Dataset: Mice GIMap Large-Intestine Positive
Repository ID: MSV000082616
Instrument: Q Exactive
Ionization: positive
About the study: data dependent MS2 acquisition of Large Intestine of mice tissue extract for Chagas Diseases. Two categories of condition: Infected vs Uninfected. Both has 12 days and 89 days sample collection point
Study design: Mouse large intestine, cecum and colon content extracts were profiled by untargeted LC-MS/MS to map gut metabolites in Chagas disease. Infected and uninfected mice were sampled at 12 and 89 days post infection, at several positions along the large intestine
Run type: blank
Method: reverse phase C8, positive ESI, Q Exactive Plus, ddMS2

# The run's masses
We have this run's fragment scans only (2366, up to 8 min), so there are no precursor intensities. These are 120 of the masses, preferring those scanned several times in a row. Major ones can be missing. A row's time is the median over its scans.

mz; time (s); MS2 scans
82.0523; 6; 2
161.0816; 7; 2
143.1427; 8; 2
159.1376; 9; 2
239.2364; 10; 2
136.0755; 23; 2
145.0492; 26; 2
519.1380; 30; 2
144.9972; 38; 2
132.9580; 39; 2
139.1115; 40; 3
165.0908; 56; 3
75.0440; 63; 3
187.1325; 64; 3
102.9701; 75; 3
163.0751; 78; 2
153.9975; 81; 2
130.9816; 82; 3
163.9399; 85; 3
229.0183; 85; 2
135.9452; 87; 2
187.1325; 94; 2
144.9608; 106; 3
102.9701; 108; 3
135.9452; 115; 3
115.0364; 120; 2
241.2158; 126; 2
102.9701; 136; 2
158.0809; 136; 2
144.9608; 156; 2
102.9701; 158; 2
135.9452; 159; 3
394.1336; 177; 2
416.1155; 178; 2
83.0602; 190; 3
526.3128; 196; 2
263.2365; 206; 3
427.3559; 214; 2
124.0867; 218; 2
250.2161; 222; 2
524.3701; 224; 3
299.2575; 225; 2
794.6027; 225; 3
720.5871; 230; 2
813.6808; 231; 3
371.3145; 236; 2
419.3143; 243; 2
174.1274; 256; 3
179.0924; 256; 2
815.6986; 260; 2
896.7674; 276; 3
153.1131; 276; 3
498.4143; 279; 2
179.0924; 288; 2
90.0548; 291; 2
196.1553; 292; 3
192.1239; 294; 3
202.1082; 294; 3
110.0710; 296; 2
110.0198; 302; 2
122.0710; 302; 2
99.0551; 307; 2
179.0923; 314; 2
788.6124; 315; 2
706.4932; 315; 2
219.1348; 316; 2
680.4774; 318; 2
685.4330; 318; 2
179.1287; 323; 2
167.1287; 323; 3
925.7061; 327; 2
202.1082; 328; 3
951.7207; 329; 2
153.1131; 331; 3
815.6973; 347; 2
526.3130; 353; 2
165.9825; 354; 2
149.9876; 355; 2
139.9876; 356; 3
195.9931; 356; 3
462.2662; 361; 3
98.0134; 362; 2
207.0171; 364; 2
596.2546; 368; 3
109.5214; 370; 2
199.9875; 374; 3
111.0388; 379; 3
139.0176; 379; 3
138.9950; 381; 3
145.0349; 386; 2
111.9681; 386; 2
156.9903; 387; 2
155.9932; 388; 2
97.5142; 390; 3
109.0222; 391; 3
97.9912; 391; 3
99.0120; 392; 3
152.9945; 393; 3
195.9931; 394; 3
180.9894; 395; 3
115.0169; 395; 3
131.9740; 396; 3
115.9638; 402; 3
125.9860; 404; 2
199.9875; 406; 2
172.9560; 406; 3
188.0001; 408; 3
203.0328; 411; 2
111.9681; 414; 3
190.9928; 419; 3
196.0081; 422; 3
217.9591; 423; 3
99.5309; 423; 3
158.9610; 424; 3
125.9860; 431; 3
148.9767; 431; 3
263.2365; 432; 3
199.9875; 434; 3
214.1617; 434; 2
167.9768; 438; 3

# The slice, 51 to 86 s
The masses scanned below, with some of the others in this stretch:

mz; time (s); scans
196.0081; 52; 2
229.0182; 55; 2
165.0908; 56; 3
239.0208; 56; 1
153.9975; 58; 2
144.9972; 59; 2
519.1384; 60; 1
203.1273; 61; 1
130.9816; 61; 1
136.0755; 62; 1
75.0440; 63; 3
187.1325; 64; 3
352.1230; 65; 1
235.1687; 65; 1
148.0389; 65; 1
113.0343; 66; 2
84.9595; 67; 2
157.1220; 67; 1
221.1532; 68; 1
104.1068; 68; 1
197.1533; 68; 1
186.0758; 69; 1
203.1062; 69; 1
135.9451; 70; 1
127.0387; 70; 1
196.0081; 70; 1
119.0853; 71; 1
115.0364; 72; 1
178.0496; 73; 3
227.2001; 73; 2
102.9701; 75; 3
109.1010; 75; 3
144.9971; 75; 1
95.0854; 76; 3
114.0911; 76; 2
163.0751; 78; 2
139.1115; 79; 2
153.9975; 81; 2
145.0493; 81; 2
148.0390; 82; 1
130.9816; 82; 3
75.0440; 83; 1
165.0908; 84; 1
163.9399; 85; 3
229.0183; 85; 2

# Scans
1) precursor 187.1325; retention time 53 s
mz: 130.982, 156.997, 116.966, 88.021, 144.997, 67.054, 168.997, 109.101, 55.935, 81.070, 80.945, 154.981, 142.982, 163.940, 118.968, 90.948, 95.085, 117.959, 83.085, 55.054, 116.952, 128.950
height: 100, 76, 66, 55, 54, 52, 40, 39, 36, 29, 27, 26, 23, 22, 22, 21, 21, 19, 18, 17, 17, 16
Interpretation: C10H19O3+; most likely C10H18O3 as [M+H]+. No structure assigned. Some main peaks are unassigned, so the spectrum may be mixed.

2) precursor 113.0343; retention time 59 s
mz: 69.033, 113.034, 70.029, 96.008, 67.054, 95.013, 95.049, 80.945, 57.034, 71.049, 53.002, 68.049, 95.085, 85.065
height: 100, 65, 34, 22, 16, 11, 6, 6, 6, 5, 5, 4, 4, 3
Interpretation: Tentatively Uracil, O=c1cc[nH]c(=O)[nH]1 (C4H4N2O2, [M+H]+).

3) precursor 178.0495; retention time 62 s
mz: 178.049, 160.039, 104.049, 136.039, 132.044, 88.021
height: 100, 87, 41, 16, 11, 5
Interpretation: Ion formula C9H8NO3+; adduct and structure open. Confidence 1.00.
Candidates for C9H7NO3 [M+H]+, with the chance of each: 7% 2-hydroxy-1H-indole-3-carboxylic acid, O=C(O)c1c(O)[nH]c2ccccc12 | 6% ABOA, CC(=O)c1cccc2oc(=O)[nH]c12 | 87% not listed
Peak assignments: 104.049 = C7H6N+ (C2H2O3 lost) | 132.044 = C8H6NO+ (CH2O2 lost) | 136.039 = C7H6NO2+ (C2H2O lost) | 160.039 = C9H6NO2+ (H2O lost) | 178.049 = precursor

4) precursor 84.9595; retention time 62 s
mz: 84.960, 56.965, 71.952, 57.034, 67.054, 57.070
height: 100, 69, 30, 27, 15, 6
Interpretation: Precursor loses CO to 56.965.

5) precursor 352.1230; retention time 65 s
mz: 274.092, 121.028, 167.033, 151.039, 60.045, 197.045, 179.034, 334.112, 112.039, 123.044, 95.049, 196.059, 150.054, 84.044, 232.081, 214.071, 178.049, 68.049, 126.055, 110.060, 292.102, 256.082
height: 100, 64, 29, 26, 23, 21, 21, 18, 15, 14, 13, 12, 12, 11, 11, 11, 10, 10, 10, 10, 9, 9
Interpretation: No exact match. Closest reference: Aceneuramic acid, CC(=O)NC(C(O)CC(=O)C(=O)O)C(O)C(O)C(O)CO ([M+H]+ 310.1133), shifted by +42.0106 (+C2H2O). Likely C13H21NO10, observed as [M+H]+. Suggests an acetyl group added.
Peak assignments: 60.045 = C2H6NO+ | 68.049 = C4H6N+ | 84.044 = C4H6NO+ | 95.049 = C6H7O+ | 110.060 = C6H8NO+ | 112.039 = C5H6NO2+ | 121.028 = C7H5O2+ | 123.044 = C7H7O2+ | 126.055 = C6H8NO2+ | 150.054 = C8H8NO2+ | 151.039 = C8H7O3+ | 167.033 = C8H7O4+ | 178.049 = C9H8NO3+ | 179.034 = C9H7O4+ | 214.071 = C9H12NO5+ (C4H10O5 lost) | 232.081 = C9H14NO6+ (C4H8O4 lost) | 256.082 = C11H14NO6+ | 274.092 = C11H16NO7+ (C2H6O3 lost) | 292.102 = C11H18NO8+ (C2H4O2 lost) | 334.112 = C13H20NO9+ (H2O lost)

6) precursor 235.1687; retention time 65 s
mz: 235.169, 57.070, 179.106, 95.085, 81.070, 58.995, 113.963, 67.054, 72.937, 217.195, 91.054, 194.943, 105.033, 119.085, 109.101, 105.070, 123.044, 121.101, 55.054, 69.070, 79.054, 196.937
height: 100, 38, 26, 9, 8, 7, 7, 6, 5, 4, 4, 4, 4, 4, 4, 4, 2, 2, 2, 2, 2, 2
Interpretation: C15H23O2+; most likely C15H22O2 as [M+H]+. No structure assigned. Confidence 0.94.
Candidates for C15H22O2 [M+H]+, with the chance of each: 11% 3,5-Ditert-butyl-4-hydroxybenzaldehyde, CC(C)(C)c1cc(C=O)cc(C(C)(C)C)c1O | 11% 3,5-Di-tert-butylsalicylaldehyde, CC(C)(C)c1cc(C=O)c(O)c(C(C)(C)C)c1 | 4% 3,5-Di-tert-butylbenzoic acid, CC(C)(C)c1cc(C(=O)O)cc(C(C)(C)C)c1 | 74% not listed
Peak assignments: 55.054 = C4H7+ (C11H16O2 lost) | 57.070 = C4H9+ (C11H14O2 lost) | 67.054 = C5H7+ (C10H16O2 lost) | 69.070 = C5H9+ (C10H14O2 lost) | 79.054 = C6H7+ (C9H16O2 lost) | 81.070 = C6H9+ (C9H14O2 lost) | 91.054 = C7H7+ (C8H16O2 lost) | 95.085 = C7H11+ (C8H12O2 lost) | 105.033 = C7H5O+ (C8H18O lost) | 105.070 = C8H9+ (C7H14O2 lost) | 109.101 = C8H13+ (C7H10O2 lost) | 119.085 = C9H11+ (C6H12O2 lost) | 121.101 = C9H13+ (C6H10O2 lost) | 123.044 = C7H7O2+ (C8H16 lost) | 179.106 = C11H15O2+ (C4H8 lost) | 235.169 = precursor

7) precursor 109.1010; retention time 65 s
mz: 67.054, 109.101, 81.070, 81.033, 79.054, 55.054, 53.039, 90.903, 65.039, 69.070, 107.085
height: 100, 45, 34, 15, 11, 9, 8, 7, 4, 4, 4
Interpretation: Ion formula C8H13+; adduct and structure open. Possibly formed in the source. Confidence 1.00.
Peak assignments: 53.039 = C4H5+ (C4H8 lost) | 55.054 = C4H7+ (C4H6 lost) | 65.039 = C5H5+ (C3H8 lost) | 67.054 = C5H7+ (C3H6 lost) | 79.054 = C6H7+ (C2H6 lost) | 81.070 = C6H9+ (C2H4 lost) | 109.101 = precursor

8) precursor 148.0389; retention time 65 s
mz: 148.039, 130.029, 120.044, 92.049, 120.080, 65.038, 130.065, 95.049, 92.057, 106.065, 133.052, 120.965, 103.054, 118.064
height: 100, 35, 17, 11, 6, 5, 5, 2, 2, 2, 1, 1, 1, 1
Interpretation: C8H6NO2+; most likely C8H5NO2 as [M+H]+. No structure assigned. Confidence 0.97.
Candidates for C8H5NO2 [M+H]+, with the chance of each: 35% Isatin, O=C1C(O)=Nc2ccccc21 | 8% Phthalimide, O=C1N=C(O)c2ccccc21 | 57% not listed
Peak assignments: 65.038 = C5H5+ (C3HNO2 lost) | 92.049 = C6H6N+ (C2O2 lost) | 120.044 = C7H6NO+ (CO lost) | 148.039 = precursor

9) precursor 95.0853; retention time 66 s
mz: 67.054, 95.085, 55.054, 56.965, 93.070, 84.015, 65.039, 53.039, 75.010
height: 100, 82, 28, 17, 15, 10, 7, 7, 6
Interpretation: Ion formula C7H11+; adduct and structure open. Confidence 1.00.
Peak assignments: 53.039 = C4H5+ (C3H6 lost) | 55.054 = C4H7+ (C3H4 lost) | 65.039 = C5H5+ (C2H6 lost) | 67.054 = C5H7+ (C2H4 lost) | 95.085 = precursor

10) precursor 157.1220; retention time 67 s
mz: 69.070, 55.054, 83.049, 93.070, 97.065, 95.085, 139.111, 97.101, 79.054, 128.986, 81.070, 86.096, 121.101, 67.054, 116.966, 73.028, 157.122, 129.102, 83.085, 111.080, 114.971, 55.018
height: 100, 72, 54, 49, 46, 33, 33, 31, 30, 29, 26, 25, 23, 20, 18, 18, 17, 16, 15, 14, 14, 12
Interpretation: Precursor loses H2O to 139.111, 2 H2O to 121.101, C2H6O to 111.080, C2H4O2 to 97.101. Small ions: 139.111 C9H15O+, 129.102 C6H13N2O+, 111.080 C7H11O+, 97.101 C7H13+, 97.065 C6H9O+, 95.085 C7H11+, 86.096 C5H12N+, 83.085 C6H11+, 83.049 C5H7O+, 81.070 C6H9+, 73.028 C3H5O2+, 69.070 C5H9+, 67.054 C5H7+, 55.054 C4H7+, 55.018 C3H3O+.

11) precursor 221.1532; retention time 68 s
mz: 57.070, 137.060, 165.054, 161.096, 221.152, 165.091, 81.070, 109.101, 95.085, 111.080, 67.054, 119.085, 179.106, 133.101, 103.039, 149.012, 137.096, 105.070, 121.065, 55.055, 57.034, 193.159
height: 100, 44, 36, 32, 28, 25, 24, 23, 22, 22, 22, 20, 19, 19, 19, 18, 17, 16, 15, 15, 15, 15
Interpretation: Ion formula C14H21O2+; adduct and structure open. Confidence 1.00.
Peak assignments: 55.055 = C4H7+ (C10H14O2 lost) | 57.034 = C3H5O+ (C11H16O lost) | 57.070 = C4H9+ (C10H12O2 lost) | 67.054 = C5H7+ (C9H14O2 lost) | 81.070 = C6H9+ (C8H12O2 lost) | 95.085 = C7H11+ (C7H10O2 lost) | 105.070 = C8H9+ (C6H12O2 lost) | 109.101 = C8H13+ (C6H8O2 lost) | 111.080 = C7H11O+ (C7H10O lost) | 119.085 = C9H11+ (C5H10O2 lost) | 121.065 = C8H9O+ (C6H12O lost) | 133.101 = C10H13+ (C4H8O2 lost) | 137.060 = C8H9O2+ (C6H12 lost) | 137.096 = C9H13O+ (C5H8O lost) | 161.096 = C11H13O+ (C3H8O lost) | 165.091 = C10H13O2+ (C4H8 lost) | 179.106 = C11H15O2+ (C3H6 lost) | 193.159 = C13H21O+ (CO lost) | 221.152 = precursor

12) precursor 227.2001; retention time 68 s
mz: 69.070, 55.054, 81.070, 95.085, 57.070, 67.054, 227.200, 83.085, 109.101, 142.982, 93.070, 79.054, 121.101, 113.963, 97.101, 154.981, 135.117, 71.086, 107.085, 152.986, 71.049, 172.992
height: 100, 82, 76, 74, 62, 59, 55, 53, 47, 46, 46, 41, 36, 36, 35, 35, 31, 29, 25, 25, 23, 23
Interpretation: Small ions: 109.101 C8H13+, 97.101 C7H13+, 95.085 C7H11+, 83.085 C6H11+, 81.070 C6H9+, 71.086 C5H11+, 71.049 C4H7O+, 69.070 C5H9+, 67.054 C5H7+, 57.070 C4H9+, 55.054 C4H7+.

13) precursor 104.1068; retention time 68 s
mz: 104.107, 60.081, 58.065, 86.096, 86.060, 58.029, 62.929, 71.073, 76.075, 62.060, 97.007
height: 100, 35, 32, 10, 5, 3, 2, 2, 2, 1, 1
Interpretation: Ion formula C5H14NO+; adduct and structure open. Confidence 1.00.
Peak assignments: 58.065 = C3H8N+ (C2H6O lost) | 60.081 = C3H10N+ (C2H4O lost) | 76.075 = C3H10NO+ (C2H4 lost) | 86.096 = C5H12N+ (H2O lost) | 104.107 = precursor

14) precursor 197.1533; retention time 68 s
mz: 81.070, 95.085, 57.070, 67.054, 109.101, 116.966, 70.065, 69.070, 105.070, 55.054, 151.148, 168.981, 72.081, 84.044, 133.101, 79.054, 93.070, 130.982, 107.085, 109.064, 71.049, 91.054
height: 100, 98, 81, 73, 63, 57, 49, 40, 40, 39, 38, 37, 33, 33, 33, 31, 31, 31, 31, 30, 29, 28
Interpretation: Precursor loses CH2O2 to 151.148. Small ions: 151.148 C11H19+, 109.101 C8H13+, 109.064 C7H9O+, 107.085 C8H11+, 95.085 C7H11+, 93.070 C7H9+, 81.070 C6H9+, 79.054 C6H7+, 71.049 C4H7O+, 69.070 C5H9+, 67.054 C5H7+, 57.070 C4H9+, 55.054 C4H7+.

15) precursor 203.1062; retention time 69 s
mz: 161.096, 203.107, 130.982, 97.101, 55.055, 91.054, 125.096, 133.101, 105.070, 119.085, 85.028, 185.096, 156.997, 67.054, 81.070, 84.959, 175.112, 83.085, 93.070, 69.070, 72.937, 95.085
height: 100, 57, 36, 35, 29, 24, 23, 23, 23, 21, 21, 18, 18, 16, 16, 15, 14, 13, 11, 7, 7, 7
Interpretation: Ion formula C13H15O2+; adduct and structure open. Confidence 0.98.
Peak assignments: 55.055 = C4H7+ (C9H8O2 lost) | 67.054 = C5H7+ (C8H8O2 lost) | 69.070 = C5H9+ (C8H6O2 lost) | 81.070 = C6H9+ (C7H6O2 lost) | 83.085 = C6H11+ (C7H4O2 lost) | 85.028 = C4H5O2+ (C9H10 lost) | 91.054 = C7H7+ (C6H8O2 lost) | 93.070 = C7H9+ (C6H6O2 lost) | 95.085 = C7H11+ (C6H4O2 lost) | 105.070 = C8H9+ (C5H6O2 lost) | 119.085 = C9H11+ (C4H4O2 lost) | 133.101 = C10H13+ (C3H2O2 lost) | 161.096 = C11H13O+ (C2H2O lost) | 175.112 = C12H15O+ (CO lost) | 185.096 = C13H13O+ (H2O lost) | 203.107 = precursor

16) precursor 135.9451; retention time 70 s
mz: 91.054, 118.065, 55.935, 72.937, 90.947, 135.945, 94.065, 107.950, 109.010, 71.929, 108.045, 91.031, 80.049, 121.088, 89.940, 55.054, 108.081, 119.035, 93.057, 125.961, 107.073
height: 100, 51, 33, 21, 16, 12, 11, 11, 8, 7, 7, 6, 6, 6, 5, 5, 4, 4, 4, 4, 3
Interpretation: Precursor loses CO to 107.950.

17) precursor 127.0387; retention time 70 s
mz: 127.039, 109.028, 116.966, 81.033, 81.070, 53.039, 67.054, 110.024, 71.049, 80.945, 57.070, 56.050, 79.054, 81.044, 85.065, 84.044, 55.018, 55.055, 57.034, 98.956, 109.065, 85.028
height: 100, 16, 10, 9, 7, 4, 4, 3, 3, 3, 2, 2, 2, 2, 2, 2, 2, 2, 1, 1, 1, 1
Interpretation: Ion formula C6H7O3+; adduct and structure open. Confidence 1.00.
Peak assignments: 53.039 = C4H5+ (C2H2O3 lost) | 55.018 = C3H3O+ (C3H4O2 lost) | 55.055 = C4H7+ (C2O3 lost) | 57.034 = C3H5O+ (C3H2O2 lost) | 71.049 = C4H7O+ (C2O2 lost) | 81.033 = C5H5O+ (CH2O2 lost) | 85.028 = C4H5O2+ (C2H2O lost) | 109.028 = C6H5O2+ (H2O lost) | 127.039 = precursor

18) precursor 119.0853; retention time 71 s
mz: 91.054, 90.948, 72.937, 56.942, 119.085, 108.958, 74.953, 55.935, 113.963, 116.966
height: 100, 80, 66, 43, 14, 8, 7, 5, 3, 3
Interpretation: Ion formula probably C9H11+. Possibly formed in the source. Some main peaks are unassigned, so the spectrum may be mixed.

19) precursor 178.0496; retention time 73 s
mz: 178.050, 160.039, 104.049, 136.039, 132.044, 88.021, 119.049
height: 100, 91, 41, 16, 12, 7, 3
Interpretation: Ion formula C9H8NO3+; adduct and structure open. Confidence 1.00.
Candidates for C9H7NO3 [M+H]+, with the chance of each: 7% 2-hydroxy-1H-indole-3-carboxylic acid, O=C(O)c1c(O)[nH]c2ccccc12 | 6% ABOA, CC(=O)c1cccc2oc(=O)[nH]c12 | 87% not listed
Peak assignments: 104.049 = C7H6N+ (C2H2O3 lost) | 132.044 = C8H6NO+ (CH2O2 lost) | 136.039 = C7H6NO2+ (C2H2O lost) | 160.039 = C9H6NO2+ (H2O lost) | 178.050 = precursor

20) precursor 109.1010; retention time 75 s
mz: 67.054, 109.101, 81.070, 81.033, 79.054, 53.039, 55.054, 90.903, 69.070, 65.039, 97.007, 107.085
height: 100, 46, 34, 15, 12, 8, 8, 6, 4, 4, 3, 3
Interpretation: Ion formula C8H13+; adduct and structure open. Confidence 1.00.
Peak assignments: 53.039 = C4H5+ (C4H8 lost) | 55.054 = C4H7+ (C4H6 lost) | 67.054 = C5H7+ (C3H6 lost) | 69.070 = C5H9+ (C3H4 lost) | 79.054 = C6H7+ (C2H6 lost) | 81.070 = C6H9+ (C2H4 lost) | 109.101 = precursor

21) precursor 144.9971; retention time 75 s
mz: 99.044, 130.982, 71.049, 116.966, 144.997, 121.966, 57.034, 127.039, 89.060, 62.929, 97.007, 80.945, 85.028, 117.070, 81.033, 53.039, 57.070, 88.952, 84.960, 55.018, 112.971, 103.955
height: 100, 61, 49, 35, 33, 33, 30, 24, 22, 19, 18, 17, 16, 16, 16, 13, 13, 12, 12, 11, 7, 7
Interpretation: Precursor loses C2H4 to 116.966. Small ions: 85.028 C4H5O2+, 81.033 C5H5O+, 57.034 C3H5O+, 55.018 C3H3O+, 53.039 C4H5+.

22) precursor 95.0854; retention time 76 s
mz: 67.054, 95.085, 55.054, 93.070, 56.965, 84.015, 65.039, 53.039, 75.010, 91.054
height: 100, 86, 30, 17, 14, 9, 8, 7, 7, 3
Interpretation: Ion formula C7H11+; adduct and structure open. Confidence 1.00.
Peak assignments: 53.039 = C4H5+ (C3H6 lost) | 55.054 = C4H7+ (C3H4 lost) | 65.039 = C5H5+ (C2H6 lost) | 67.054 = C5H7+ (C2H4 lost) | 95.085 = precursor

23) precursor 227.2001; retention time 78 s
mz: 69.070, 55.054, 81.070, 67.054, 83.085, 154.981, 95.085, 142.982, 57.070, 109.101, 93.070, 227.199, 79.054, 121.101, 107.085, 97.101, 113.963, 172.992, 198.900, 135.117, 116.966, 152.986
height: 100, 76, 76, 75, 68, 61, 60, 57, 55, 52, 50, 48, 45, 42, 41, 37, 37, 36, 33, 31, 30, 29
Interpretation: Ion formula C14H27O2+; adduct and structure open. Confidence 1.00.
Peak assignments: 55.054 = C4H7+ (C10H20O2 lost) | 57.070 = C4H9+ (C10H18O2 lost) | 67.054 = C5H7+ (C9H20O2 lost) | 69.070 = C5H9+ (C9H18O2 lost) | 79.054 = C6H7+ | 81.070 = C6H9+ (C8H18O2 lost) | 83.085 = C6H11+ (C8H16O2 lost) | 93.070 = C7H9+ | 95.085 = C7H11+ (C7H16O2 lost) | 97.101 = C7H13+ (C7H14O2 lost) | 107.085 = C8H11+ | 109.101 = C8H13+ (C6H14O2 lost) | 121.101 = C9H13+ | 227.199 = precursor

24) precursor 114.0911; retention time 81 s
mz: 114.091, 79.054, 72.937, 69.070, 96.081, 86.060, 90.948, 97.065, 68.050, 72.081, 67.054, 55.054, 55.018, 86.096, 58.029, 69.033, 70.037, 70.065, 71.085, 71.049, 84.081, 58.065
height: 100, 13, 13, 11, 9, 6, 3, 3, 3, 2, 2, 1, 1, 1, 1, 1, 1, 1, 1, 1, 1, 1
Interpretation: Ion formula C6H12NO+; adduct and structure open. Confidence 1.00.
Peak assignments: 55.018 = C3H3O+ (C3H9N lost) | 55.054 = C4H7+ (C2H5NO lost) | 58.029 = C2H4NO+ (C4H8 lost) | 58.065 = C3H8N+ (C3H4O lost) | 67.054 = C5H7+ (CH5NO lost) | 68.050 = C4H6N+ (C2H6O lost) | 69.033 = C4H5O+ (C2H7N lost) | 69.070 = C5H9+ (CH3NO lost) | 70.065 = C4H8N+ (C2H4O lost) | 71.049 = C4H7O+ (C2H5N lost) | 71.085 = C5H11+ (HNCO lost) | 72.081 = C4H10N+ (C2H2O lost) | 79.054 = C6H7+ (H2O + NH3 lost) | 84.081 = C5H10N+ (CH2O lost) | 86.060 = C4H8NO+ (C2H4 lost) | 86.096 = C5H12N+ (CO lost) | 96.081 = C6H10N+ (H2O lost) | 97.065 = C6H9O+ (NH3 lost) | 114.091 = precursor

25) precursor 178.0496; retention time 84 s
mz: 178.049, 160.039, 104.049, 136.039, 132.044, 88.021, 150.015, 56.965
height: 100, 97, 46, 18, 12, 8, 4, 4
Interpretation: Ion formula C9H8NO3+; adduct and structure open. Confidence 1.00.
Candidates for C9H7NO3 [M+H]+, with the chance of each: 7% 2-hydroxy-1H-indole-3-carboxylic acid, O=C(O)c1c(O)[nH]c2ccccc12 | 6% ABOA, CC(=O)c1cccc2oc(=O)[nH]c12 | 87% not listed
Peak assignments: 104.049 = C7H6N+ (C2H2O3 lost) | 132.044 = C8H6NO+ (CH2O2 lost) | 136.039 = C7H6NO2+ (C2H2O lost) | 160.039 = C9H6NO2+ (H2O lost) | 178.049 = precursor

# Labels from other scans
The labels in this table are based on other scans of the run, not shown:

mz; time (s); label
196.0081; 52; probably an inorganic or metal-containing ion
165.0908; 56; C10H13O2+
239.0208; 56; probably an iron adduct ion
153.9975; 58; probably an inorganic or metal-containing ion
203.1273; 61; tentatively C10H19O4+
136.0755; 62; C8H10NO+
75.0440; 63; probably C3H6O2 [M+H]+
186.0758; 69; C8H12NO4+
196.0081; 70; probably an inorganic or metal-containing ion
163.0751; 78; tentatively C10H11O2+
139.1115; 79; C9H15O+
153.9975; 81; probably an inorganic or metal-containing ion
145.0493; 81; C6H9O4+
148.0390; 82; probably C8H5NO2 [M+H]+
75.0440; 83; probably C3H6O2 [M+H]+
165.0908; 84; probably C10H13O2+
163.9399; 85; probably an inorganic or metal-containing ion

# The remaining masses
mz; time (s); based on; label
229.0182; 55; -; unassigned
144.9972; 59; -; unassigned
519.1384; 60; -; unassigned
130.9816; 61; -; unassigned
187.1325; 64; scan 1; probably C10H18O3 [M+H]+ (the spectrum may be mixed)
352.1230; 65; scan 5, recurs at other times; probably C13H21NO10 [M+H]+ (perhaps background, or a peak's tail)
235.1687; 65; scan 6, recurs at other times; probably C15H22O2 [M+H]+ (perhaps background, or a peak's tail)
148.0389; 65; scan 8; probably C8H5NO2 [M+H]+
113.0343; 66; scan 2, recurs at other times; tentatively Uracil, C4H4N2O2 [M+H]+ (perhaps background, or a peak's tail)
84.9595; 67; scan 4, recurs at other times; unassigned (perhaps background, or a peak's tail)
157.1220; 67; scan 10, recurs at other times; unassigned (perhaps background, or a peak's tail)
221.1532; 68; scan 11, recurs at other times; C14H21O2+ (perhaps background, or a peak's tail)
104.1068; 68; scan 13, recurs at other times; C5H14NO+ (perhaps background, or a peak's tail)
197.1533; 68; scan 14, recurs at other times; unassigned (perhaps background, or a peak's tail)
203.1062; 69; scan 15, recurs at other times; C13H15O2+ (perhaps background, or a peak's tail)
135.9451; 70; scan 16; unassigned
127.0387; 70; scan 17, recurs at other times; C6H7O3+ (perhaps background, or a peak's tail)
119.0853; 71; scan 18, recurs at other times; tentatively C9H11+ (the spectrum may be mixed) (perhaps background, or a peak's tail)
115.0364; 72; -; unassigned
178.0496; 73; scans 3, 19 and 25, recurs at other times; C9H8NO3+ (perhaps background, or a peak's tail)
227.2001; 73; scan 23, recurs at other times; C14H27O2+ (perhaps background, or a peak's tail)
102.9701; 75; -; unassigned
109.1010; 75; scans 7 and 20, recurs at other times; C8H13+ (perhaps background, or a peak's tail)
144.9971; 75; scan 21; unassigned
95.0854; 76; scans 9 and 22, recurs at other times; C7H11+ (perhaps background, or a peak's tail)
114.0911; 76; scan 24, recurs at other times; C6H12NO+ (perhaps background, or a peak's tail)
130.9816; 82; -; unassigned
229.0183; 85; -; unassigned